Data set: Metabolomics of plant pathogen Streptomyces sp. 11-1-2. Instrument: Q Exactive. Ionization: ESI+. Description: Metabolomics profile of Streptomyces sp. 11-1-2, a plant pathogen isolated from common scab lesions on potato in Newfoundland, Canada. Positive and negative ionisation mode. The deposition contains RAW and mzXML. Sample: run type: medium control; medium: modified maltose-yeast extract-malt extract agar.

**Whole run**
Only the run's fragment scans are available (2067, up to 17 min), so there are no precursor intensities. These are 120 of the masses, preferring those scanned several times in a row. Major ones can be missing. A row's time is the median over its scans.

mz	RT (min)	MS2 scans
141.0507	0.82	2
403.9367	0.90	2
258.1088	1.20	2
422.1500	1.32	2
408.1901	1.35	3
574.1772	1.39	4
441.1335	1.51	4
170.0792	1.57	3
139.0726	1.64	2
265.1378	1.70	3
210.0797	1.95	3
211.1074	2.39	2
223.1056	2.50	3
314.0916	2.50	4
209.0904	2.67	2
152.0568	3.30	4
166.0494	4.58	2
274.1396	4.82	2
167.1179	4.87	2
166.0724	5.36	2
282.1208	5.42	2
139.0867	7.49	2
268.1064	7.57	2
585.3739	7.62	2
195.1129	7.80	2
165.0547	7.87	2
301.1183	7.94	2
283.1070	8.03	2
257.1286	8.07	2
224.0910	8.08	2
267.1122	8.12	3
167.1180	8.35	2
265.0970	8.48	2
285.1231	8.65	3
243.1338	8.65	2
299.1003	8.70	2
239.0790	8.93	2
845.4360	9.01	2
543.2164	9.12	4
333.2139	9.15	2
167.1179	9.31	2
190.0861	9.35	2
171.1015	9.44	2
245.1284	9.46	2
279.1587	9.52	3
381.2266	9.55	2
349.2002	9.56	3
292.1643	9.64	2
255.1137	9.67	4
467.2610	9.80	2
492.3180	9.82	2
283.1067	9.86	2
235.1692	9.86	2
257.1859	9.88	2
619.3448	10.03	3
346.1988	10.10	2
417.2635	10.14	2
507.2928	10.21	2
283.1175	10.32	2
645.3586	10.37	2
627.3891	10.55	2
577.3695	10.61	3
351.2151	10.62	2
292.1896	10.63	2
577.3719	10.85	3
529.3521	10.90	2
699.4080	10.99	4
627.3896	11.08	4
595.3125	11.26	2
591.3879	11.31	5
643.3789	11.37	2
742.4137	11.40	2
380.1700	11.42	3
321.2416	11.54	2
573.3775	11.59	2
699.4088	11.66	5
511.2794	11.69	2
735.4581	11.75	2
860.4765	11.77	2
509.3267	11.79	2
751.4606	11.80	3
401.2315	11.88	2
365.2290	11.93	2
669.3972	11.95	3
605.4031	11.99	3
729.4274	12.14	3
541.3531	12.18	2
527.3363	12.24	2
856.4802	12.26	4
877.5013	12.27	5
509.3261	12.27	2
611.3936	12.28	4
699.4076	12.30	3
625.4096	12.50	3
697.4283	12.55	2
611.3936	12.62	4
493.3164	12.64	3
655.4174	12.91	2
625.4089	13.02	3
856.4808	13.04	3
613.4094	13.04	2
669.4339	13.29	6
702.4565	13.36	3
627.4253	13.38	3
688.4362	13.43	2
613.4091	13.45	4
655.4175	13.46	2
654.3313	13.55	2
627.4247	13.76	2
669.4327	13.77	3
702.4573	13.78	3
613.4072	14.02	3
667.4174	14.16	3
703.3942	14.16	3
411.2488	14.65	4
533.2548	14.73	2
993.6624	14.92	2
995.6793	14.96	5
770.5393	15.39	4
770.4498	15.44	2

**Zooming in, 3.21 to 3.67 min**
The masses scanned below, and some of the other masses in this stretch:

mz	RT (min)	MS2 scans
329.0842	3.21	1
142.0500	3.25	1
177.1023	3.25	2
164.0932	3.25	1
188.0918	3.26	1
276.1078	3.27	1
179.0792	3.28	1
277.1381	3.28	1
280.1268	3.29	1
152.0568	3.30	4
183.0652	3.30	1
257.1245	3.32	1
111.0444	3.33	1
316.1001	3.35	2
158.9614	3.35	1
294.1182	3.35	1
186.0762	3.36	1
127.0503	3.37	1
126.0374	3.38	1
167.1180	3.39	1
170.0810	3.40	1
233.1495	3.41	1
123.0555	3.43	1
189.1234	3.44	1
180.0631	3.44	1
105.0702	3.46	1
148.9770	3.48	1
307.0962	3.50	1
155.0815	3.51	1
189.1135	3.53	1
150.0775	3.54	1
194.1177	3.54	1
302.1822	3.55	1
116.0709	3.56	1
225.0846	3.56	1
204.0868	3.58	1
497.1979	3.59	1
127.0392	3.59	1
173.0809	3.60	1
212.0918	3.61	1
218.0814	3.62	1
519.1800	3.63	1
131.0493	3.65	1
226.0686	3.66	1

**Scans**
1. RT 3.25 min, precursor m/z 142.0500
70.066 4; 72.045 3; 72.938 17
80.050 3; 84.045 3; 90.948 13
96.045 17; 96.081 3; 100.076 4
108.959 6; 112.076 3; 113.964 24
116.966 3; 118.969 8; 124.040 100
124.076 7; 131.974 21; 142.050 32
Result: Ion C6H8NO3+, likely [M+H]+ of C6H7NO3; structure open.
Assigned peaks:
- 96.045 C5H6NO+ (loss of CH2O2)
- 124.040 C6H6NO2+ (loss of H2O)
- 142.050 C6H8NO3+ precursor

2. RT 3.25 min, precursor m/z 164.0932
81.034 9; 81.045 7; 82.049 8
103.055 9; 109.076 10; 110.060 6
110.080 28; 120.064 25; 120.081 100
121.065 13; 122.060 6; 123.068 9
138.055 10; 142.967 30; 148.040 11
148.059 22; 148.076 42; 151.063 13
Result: Small ions: 122.060 C7H8NO+, 121.065 C8H9O+, 120.081 C8H10N+, 110.060 C6H8NO+, 109.076 C6H9N2+, 103.055 C8H7+, 81.045 C4H5N2+. Commonly read as 120.081 (phenylalanine immonium), though other structures fit. Formula: undetermined. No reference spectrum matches.

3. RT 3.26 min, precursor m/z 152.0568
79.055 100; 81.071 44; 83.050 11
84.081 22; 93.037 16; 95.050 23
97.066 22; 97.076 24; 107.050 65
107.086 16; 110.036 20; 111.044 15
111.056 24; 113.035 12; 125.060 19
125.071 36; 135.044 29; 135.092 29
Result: Ion formula probably C5H6N5O+. Some main peaks are unassigned, so the spectrum may be mixed.

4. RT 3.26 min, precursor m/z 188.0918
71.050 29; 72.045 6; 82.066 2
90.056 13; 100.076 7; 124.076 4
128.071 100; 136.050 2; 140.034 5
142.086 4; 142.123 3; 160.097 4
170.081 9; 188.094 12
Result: Ion C8H14NO4+, likely [M+H]+ of C8H13NO4; structure open.
Assigned peaks:
- 71.050 C4H7O+ (loss of C4H7NO3)
- 72.045 C3H6NO+ (loss of C5H8O3)
- 90.056 C3H8NO2+ (loss of C5H6O2)
- 100.076 C5H10NO+ (loss of C3H4O3)
- 128.071 C6H10NO2+ (loss of C2H4O2)
- 140.034 C6H6NO3+
- 160.097 C7H14NO3+ (loss of CO)
- 170.081 C8H12NO3+ (loss of H2O)
- 188.094 C8H14NO4+ precursor

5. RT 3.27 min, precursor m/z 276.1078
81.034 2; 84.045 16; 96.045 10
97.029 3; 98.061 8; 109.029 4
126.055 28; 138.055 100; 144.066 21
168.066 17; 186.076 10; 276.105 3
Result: Composition C11H18NO7+; not identified further. Class: Organooxygen compounds.
Assigned peaks:
- 84.045 C4H6NO+ (loss of C7H12O6)
- 96.045 C5H6NO+ (loss of C6H12O6)
- 98.061 C5H8NO+ (loss of C6H10O6)
- 126.055 C6H8NO2+ (loss of C5H10O5)
- 138.055 C7H8NO2+ (loss of C4H10O5)
- 144.066 C6H10NO3+ (loss of C5H8O4)
- 168.066 C8H10NO3+ (loss of C3H8O4)
- 186.076 C8H12NO4+ (loss of C3H6O3)
- 276.105 C11H18NO7+ precursor

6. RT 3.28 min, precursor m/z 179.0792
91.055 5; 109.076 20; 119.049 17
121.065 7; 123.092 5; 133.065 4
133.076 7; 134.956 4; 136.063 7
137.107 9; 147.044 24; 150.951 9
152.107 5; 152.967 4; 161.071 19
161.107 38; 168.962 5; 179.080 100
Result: Ion formula probably C7H12N2NaO2+. This ion alone may not settle the call.

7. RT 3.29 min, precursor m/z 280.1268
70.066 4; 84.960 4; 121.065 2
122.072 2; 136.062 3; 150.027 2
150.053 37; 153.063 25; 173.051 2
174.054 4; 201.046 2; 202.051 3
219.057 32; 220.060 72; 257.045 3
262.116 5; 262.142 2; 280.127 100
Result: Ion formula probably C11H19N3NaO4+. This ion alone may not settle the call.

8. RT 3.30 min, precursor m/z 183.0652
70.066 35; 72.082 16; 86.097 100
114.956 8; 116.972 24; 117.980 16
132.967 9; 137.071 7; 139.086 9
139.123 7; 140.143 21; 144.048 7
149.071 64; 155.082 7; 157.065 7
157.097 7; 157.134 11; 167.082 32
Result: Small ions: 137.071 C7H9N2O+. Formula: undetermined. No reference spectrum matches.

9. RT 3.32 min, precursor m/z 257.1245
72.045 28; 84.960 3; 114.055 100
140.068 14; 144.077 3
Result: Ion formula probably C10H17N4O4+.
Assigned peaks:
- 72.045 C3H6NO+ (loss of C7H11N3O3)
- 114.055 C5H8NO2+ (loss of C5H9N3O2)

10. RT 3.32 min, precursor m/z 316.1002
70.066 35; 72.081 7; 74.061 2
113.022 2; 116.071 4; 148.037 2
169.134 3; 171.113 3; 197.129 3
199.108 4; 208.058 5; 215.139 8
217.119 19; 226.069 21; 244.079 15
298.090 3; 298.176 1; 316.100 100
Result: [M+Na]+ of C11H19NO8; probably N-Acetylmuramic Acid, CC(=O)NC1C(O)OC(CO)C(O)C1OC(C)C(=O)O or a near isomer. Class: Organooxygen compounds.
Assigned peaks:
- 70.066 C4H8N+
- 72.081 C4H10N+
- 74.061 C3H8NO+
- 113.022 C3H6NaO3+
- 116.071 C5H10NO2+
- 148.037 C6H7NNaO2+ (loss of C5H12O6)
- 208.058 C8H11NNaO4+ (loss of C3H8O4)
- 226.069 C8H13NNaO5+ (loss of C3H6O3)
- 244.079 C8H15NNaO6+ (loss of C3H4O2)
- 298.090 C11H17NNaO7+ (loss of H2O)
- 316.100 C11H19NNaO8+ precursor
Possible structures for C11H19NO8 [M+Na]+ (probability):
- N-Acetylmuramic Acid, CC(=O)NC1C(O)OC(CO)C(O)C1OC(C)C(=O)O: 0.61
- CC(=O)NC1C(O)OC(CO)C(O)C1OC(=O)C(C)O: 0.04
- 2-Acetamido-4-O-(1-carboxyethyl)-2-deoxyglucose, CC(=O)NC1C(O)OC(CO)C(OC(C)C(=O)O)C1O: 0.04
- not listed: 0.31

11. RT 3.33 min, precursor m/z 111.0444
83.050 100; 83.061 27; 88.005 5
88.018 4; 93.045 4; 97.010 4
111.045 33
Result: Ion formula probably C6H7O2+.
Assigned peaks:
- 83.050 C5H7O+ (loss of CO)
- 111.045 C6H7O2+ precursor
Possible structures for C6H6O2 [M+H]+ (probability):
- Catechol, Oc1ccccc1O: 0.15
- Resorcinol, Oc1cccc(O)c1: 0.05
- methyl (E)-pent-2-en-4-ynoate, C#CC=CC(=O)OC: 0.04
- not listed: 0.76

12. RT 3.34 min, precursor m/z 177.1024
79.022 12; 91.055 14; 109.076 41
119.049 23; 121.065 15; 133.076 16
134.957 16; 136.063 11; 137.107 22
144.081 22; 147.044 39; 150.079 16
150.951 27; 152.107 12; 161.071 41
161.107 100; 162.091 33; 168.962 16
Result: Ion formula probably C10H13N2O+.

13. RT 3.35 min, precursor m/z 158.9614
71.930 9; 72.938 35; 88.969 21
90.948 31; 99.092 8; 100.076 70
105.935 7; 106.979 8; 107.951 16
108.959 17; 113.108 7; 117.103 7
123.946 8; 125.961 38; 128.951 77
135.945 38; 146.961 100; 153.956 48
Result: Likely salt cluster ion.

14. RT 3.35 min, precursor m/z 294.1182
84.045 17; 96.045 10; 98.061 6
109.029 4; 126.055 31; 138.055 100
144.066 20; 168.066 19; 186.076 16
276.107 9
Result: Appears at about the same time as scan 10, and together they fit one molecule, C11H19NO8, as [M+Na]+ there and [M+H]+ here. N-Acetylmuramic Acid, C11H19NO8, [M+H]+, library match (level 2). SMILES CC(O)=NC1C(O)OC(CO)C(O)C1OC(C)C(=O)O. (Organooxygen compounds).
Assigned peaks:
- 84.045 C4H6NO+
- 96.045 C5H6NO+ (loss of C6H14O7)
- 98.061 C5H8NO+ (loss of C6H12O7)
- 109.029 C6H5O2+
- 126.055 C6H8NO2+ (loss of C5H12O6)
- 138.055 C7H8NO2+
- 144.066 C6H10NO3+ (loss of C5H10O5)
- 168.066 C8H10NO3+
- 186.076 C8H12NO4+ (loss of C3H8O4)

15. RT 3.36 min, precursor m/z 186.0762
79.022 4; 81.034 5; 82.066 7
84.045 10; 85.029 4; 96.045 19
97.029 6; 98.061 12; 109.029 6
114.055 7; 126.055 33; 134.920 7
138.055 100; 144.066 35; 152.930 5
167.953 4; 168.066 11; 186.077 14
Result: Composition C8H12NO4+; not identified further. Class: Organooxygen compounds.
Assigned peaks:
- 81.034 C5H5O+ (loss of C3H7NO3)
- 82.066 C5H8N+ (loss of C3H4O4)
- 84.045 C4H6NO+ (loss of C4H6O3)
- 96.045 C5H6NO+ (loss of C3H6O3)
- 97.029 C5H5O2+ (loss of C3H7NO2)
- 98.061 C5H8NO+ (loss of C3H4O3)
- 109.029 C6H5O2+ (loss of C2H7NO2)
- 114.055 C5H8NO2+ (loss of C3H4O2)
- 126.055 C6H8NO2+ (loss of C2H4O2)
- 138.055 C7H8NO2+ (loss of CH4O2)
- 144.066 C6H10NO3+ (loss of C2H2O)
- 168.066 C8H10NO3+ (loss of H2O)
- 186.077 C8H12NO4+ precursor

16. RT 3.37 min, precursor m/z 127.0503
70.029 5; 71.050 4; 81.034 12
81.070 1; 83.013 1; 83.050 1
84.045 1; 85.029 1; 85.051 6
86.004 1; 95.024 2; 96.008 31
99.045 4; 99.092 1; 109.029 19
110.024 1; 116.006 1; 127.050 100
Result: Ion C5H7N2O2+, likely [M+H]+ of C5H6N2O2; structure open.
Assigned peaks:
- 70.029 C3H4NO+ (loss of C2H3NO)
- 71.050 C4H7O+ (loss of CN2O)
- 95.024 C4H3N2O+ (loss of CH4O)
- 96.008 C4H2NO2+ (loss of CH5N)
- 127.050 C5H7N2O2+ precursor
Possible structures for C5H6N2O2 [M+H]+ (probability):
- 2-hydroxy-3-methylpyrimidin-4-one, Cn1c(=O)cc[nH]c1=O: 0.38
- not listed: 0.62

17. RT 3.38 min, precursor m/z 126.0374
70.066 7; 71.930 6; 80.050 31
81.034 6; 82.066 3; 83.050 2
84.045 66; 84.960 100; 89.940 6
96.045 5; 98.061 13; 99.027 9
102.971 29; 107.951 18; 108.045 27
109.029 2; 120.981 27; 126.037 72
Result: Small ions: 80.050 C5H6N+. Formula: undetermined. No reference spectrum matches.

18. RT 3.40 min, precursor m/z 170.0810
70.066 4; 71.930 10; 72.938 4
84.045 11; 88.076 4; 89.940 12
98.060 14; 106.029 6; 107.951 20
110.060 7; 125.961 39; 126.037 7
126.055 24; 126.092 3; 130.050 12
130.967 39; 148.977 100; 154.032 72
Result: Ion formula probably C8H12NO3+. Some main peaks are unassigned, so the spectrum may be mixed.

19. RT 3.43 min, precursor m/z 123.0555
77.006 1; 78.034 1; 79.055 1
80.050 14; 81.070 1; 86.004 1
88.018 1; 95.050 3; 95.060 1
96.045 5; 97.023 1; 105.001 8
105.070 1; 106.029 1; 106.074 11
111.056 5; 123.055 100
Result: [M+H]+ of C6H6N2O; best candidate, uncertain: Nicotinamide, NC(=O)c1cccnc1. The call may need more than this one scan.
Assigned peaks:
- 78.034 C5H4N+ (loss of CH3NO)
- 80.050 C5H6N+ (loss of HNCO)
- 95.060 C5H7N2+ (loss of CO)
- 96.045 C5H6NO+ (loss of HCN)
- 106.029 C6H4NO+ (loss of NH3)
- 123.055 C6H7N2O+ precursor
Possible structures for C6H6N2O [M+H]+ (probability):
- Nicotinamide, NC(=O)c1cccnc1: 0.63
- not listed: 0.37

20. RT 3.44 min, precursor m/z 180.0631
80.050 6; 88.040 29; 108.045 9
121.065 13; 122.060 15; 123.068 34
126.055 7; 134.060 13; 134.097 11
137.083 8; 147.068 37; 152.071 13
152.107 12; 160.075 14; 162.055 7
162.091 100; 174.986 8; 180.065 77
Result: Composition C7H11NNaO3+; not identified further. This ion alone may not settle the call.

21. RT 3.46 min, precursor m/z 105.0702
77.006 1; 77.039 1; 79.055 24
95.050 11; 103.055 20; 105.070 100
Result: Composition C8H9+; not identified further.

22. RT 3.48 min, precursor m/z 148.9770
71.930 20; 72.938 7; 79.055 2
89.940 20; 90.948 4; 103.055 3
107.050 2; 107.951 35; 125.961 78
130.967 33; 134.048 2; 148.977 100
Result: Likely iron adduct ion: FeC2H7NO3+.

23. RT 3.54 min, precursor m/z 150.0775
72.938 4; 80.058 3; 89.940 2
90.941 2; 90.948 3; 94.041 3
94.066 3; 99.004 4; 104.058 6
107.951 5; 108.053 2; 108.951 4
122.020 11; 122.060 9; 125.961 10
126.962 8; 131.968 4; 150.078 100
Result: Ion formula probably C6H8N5+. The call may need more than this one scan.

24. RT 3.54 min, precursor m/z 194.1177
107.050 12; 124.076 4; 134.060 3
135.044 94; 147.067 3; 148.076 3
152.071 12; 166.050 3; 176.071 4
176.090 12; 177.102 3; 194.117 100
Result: Composition C11H16NO2+; not identified further.
Assigned peaks:
- 107.050 C7H7O+ (loss of C4H9NO)
- 124.076 C7H10NO+ (loss of C4H6O)
- 135.044 C8H7O2+ (loss of C3H9N)
- 152.071 C8H10NO2+ (loss of C3H6)
- 194.117 C11H16NO2+ precursor
Possible structures (probability):
- isoproterenol, CC(C)NCC(O)c1ccc(O)c(O)c1 as [M+H-H2O]+: 0.14
- 2-phenyl-2-(propan-2-ylamino)acetic acid, CC(C)NC(C(=O)O)c1ccccc1 as [M+H]+: 0.06
- (4-carboxyphenyl)methyl-trimethylazanium, C[N+](C)(C)Cc1ccc(C(=O)O)cc1 as [M]+: 0.05
- 2-phenyl-2-(propylamino)acetic acid, CCCNC(C(=O)O)c1ccccc1 as [M+H]+: 0.04
- not listed: 0.71

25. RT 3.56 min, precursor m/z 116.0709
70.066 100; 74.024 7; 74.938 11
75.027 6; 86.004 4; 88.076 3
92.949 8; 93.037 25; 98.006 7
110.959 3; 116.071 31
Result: Ion C5H10NO2+, likely [M+H]+ of C5H9NO2; structure open.
Assigned peaks:
- 70.066 C4H8N+ (loss of CH2O2)
- 74.024 C2H4NO2+ (loss of C3H6)
- 116.071 C5H10NO2+ precursor
Possible structures for C5H9NO2 [M+H]+ (probability):
- Proline, O=C(O)C1CCCN1: 0.20
- not listed: 0.80

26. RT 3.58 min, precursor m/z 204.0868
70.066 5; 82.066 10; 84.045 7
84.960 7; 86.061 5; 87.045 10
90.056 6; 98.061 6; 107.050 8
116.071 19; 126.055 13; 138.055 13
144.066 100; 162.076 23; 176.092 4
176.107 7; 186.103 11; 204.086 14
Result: Composition C8H14NO5+; not identified further.
Assigned peaks:
- 70.066 C4H8N+ (loss of C4H6O5)
- 82.066 C5H8N+ (loss of C3H6O5)
- 84.045 C4H6NO+ (loss of C4H8O4)
- 86.061 C4H8NO+ (loss of C4H6O4)
- 87.045 C4H7O2+ (loss of C4H7NO3)
- 90.056 C3H8NO2+ (loss of C5H6O3)
- 98.061 C5H8NO+ (loss of C3H6O4)
- 107.050 C7H7O+
- 116.071 C5H10NO2+ (loss of C3H4O3)
- 126.055 C6H8NO2+ (loss of C2H6O3)
- 138.055 C7H8NO2+
- 144.066 C6H10NO3+ (loss of C2H4O2)
- 162.076 C6H12NO4+ (loss of C2H2O)
- 204.086 C8H14NO5+ precursor

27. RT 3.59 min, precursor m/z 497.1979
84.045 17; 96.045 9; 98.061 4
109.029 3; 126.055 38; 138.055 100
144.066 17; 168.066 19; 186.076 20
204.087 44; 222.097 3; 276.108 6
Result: Putatively (NAG)(NAM)-None (C19H32N2O13, [M+H]+): CC(=O)NC1C(OC2C(CO)OC(O)C(NC(C)=O)C2OC(C)C(=O)O)OC(CO)C(O)C1O. Compound class: Organic oxygen compounds > Organooxygen compounds.
Assigned peaks:
- 84.045 C4H6NO+
- 98.061 C5H8NO+
- 126.055 C6H8NO2+
- 138.055 C7H8NO2+
- 144.066 C6H10NO3+
- 168.066 C8H10NO3+
- 186.076 C8H12NO4+
- 204.087 C8H14NO5+ HexNAc oxonium
- 276.108 C11H18NO7+ (piece *C1C(CO)OC(O)C(NC(C)=O)C1OC(C)C(=O)O)

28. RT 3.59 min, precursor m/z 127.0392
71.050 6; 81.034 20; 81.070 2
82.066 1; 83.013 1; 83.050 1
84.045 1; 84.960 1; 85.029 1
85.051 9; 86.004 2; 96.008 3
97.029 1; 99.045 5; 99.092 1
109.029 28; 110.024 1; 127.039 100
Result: Composition C6H7O3+; not identified further.
Assigned peaks:
- 71.050 C4H7O+ (loss of C2O2)
- 81.034 C5H5O+ (loss of CH2O2)
- 83.050 C5H7O+ (loss of CO2)
- 85.029 C4H5O2+ (loss of C2H2O)
- 99.045 C5H7O2+ (loss of CO)
- 109.029 C6H5O2+ (loss of H2O)
- 127.039 C6H7O3+ precursor

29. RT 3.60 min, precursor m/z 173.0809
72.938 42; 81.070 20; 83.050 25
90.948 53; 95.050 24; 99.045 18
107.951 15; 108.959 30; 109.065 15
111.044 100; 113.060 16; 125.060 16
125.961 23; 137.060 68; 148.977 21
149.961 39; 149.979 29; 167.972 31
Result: Neutral losses: 2 H2O to 137.060, C2H4O2 to 113.060, CH2O2 + H2O to 109.065. Small ions: 125.060 C7H9O2+, 113.060 C6H9O2+, 111.044 C6H7O2+, 109.065 C7H9O+, 99.045 C5H7O2+, 95.050 C6H7O+, 81.070 C6H9+. Formula: undetermined. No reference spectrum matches.

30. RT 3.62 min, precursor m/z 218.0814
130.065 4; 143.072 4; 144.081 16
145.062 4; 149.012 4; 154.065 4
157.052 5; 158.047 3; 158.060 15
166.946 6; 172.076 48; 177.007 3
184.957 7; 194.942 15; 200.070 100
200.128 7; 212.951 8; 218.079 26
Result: Ion C12H12NO3+, likely [M+H]+ of C12H11NO3; structure open.
Assigned peaks:
- 144.081 C10H10N+ (loss of C2H2O3)
- 158.060 C10H8NO+ (loss of C2H4O2)
- 172.076 C11H10NO+ (loss of CH2O2)
- 200.070 C12H10NO2+ (loss of H2O)

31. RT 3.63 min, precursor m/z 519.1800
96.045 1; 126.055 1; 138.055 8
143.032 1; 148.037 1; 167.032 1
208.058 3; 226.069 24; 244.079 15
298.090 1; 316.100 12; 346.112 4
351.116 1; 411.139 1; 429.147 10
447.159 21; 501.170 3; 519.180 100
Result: Elutes with scan 27, and the two masses fit one molecule, C19H32N2O13, as [M+H]+ there and [M+Na]+ here. Likely (NAG)(NAM)-None, CC(=O)NC1C(OC2C(CO)OC(O)C(NC(C)=O)C2OC(C)C(=O)O)OC(CO)C(O)C1O (C19H32N2O13, [M+Na]+). Class: Organooxygen compounds.
Assigned peaks:
- 96.045 C5H6NO+
- 126.055 C6H8NO2+
- 138.055 C7H8NO2+
- 143.032 C4H8NaO4+
- 148.037 C6H7NNaO2+
- 167.032 C6H8NaO4+
- 208.058 C8H11NNaO4+
- 226.069 C8H13NNaO5+
- 244.079 C8H15NNaO6+
- 298.090 C11H17NNaO7+
- 316.100 C11H19NNaO8+
- 346.112 C12H21NNaO9+ (loss of C7H11NO4)
- 351.116 C14H20N2NaO7+ (loss of C5H12O6)
- 411.139 C16H24N2NaO9+ (loss of C3H8O4)
- 429.147 C16H26N2NaO10+ (loss of C3H6O3)
- 447.159 C16H28N2NaO11+ (loss of C3H4O2)
- 501.170 C19H30N2NaO12+ (loss of H2O)
- 519.180 C19H32N2NaO13+ precursor
Possible structures for C19H32N2O13 [M+Na]+ (probability):
- (NAG)(NAM)-None, CC(=O)NC1C(OC2C(CO)OC(O)C(NC(C)=O)C2OC(C)C(=O)O)OC(CO)C(O)C1O: 0.75
- CC(=O)NC(C=O)C(OC(C)C(=O)O)C(OC1OC(CO)C(O)C(O)C1NC(C)=O)C(O)CO: 0.10
- beta-MurNAc-(1->4)-GlcpNAc, CC(=O)NC1C(O)OC(CO)C(OC2OC(CO)C(O)C(OC(C)C(=O)O)C2NC(C)=O)C1O: 0.03
- not listed: 0.12

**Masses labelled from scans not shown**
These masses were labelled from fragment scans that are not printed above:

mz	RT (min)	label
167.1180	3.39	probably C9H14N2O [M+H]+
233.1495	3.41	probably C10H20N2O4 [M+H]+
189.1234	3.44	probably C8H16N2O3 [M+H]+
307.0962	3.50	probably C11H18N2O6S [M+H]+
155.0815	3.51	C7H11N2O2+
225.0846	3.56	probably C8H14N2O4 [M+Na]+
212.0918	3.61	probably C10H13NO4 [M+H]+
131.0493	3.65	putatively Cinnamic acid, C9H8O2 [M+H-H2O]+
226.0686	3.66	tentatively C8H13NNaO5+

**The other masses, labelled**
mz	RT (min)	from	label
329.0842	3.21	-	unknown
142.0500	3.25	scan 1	probably C6H7NO3 [M+H]+
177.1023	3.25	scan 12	tentatively C10H13N2O+
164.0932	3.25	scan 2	unknown
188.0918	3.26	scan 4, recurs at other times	probably C8H13NO4 [M+H]+ (perhaps background, or a peak's tail)
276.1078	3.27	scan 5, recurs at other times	C11H18NO7+ (perhaps background, or a peak's tail)
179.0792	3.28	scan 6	tentatively C7H12N2NaO2+
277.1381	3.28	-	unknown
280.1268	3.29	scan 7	tentatively C11H19N3NaO4+
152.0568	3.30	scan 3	tentatively C5H6N5O+ (the spectrum may be mixed)
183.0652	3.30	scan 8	unknown
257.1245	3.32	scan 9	tentatively C10H17N4O4+
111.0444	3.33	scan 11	tentatively C6H7O2+
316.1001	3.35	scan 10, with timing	probably [M+Na]+ of the molecule that gives 294.1182 (putatively N-Acetylmuramic Acid)
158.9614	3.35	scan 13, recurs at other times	probably a salt cluster ion (perhaps background, or a peak's tail)
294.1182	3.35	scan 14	putatively N-Acetylmuramic Acid, C11H19NO8 [M+H]+
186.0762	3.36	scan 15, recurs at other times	C8H12NO4+ (perhaps background, or a peak's tail)
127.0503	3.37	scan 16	probably C5H6N2O2 [M+H]+
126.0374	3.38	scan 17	unknown
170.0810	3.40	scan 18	tentatively C8H12NO3+ (the spectrum may be mixed)
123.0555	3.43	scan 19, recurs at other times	tentatively Nicotinamide, C6H6N2O [M+H]+ (perhaps background, or a peak's tail)
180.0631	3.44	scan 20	probably C7H11NNaO3+
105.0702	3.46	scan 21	probably C8H9+
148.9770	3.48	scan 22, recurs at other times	probably an iron adduct ion (perhaps background, or a peak's tail)
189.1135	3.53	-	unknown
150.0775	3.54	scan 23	tentatively C6H8N5+
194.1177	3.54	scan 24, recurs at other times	C11H16NO2+ (perhaps background, or a peak's tail)
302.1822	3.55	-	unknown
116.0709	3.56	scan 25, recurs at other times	probably C5H9NO2 [M+H]+ (perhaps background, or a peak's tail)
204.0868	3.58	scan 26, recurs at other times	C8H14NO5+ (perhaps background, or a peak's tail)
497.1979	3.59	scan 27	putatively (NAG)(NAM)-None, C19H32N2O13 [M+H]+
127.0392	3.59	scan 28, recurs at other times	C6H7O3+ (perhaps background, or a peak's tail)
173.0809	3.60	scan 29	unknown
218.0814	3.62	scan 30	probably C12H11NO3 [M+H]+
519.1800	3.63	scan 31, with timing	probably [M+Na]+ of the molecule that gives 497.1979 (putatively (NAG)(NAM)-None)

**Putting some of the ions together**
- At 3.35 min, 2 masses probably come from one molecule, putatively N-Acetylmuramic Acid (C11H19NO8): 294.1182 [M+H]+ and 316.1001 [M+Na]+.
- At 3.59 min, 2 masses probably come from one molecule, putatively (NAG)(NAM)-None (C19H32N2O13): 497.1979 [M+H]+ and 519.1800 [M+Na]+.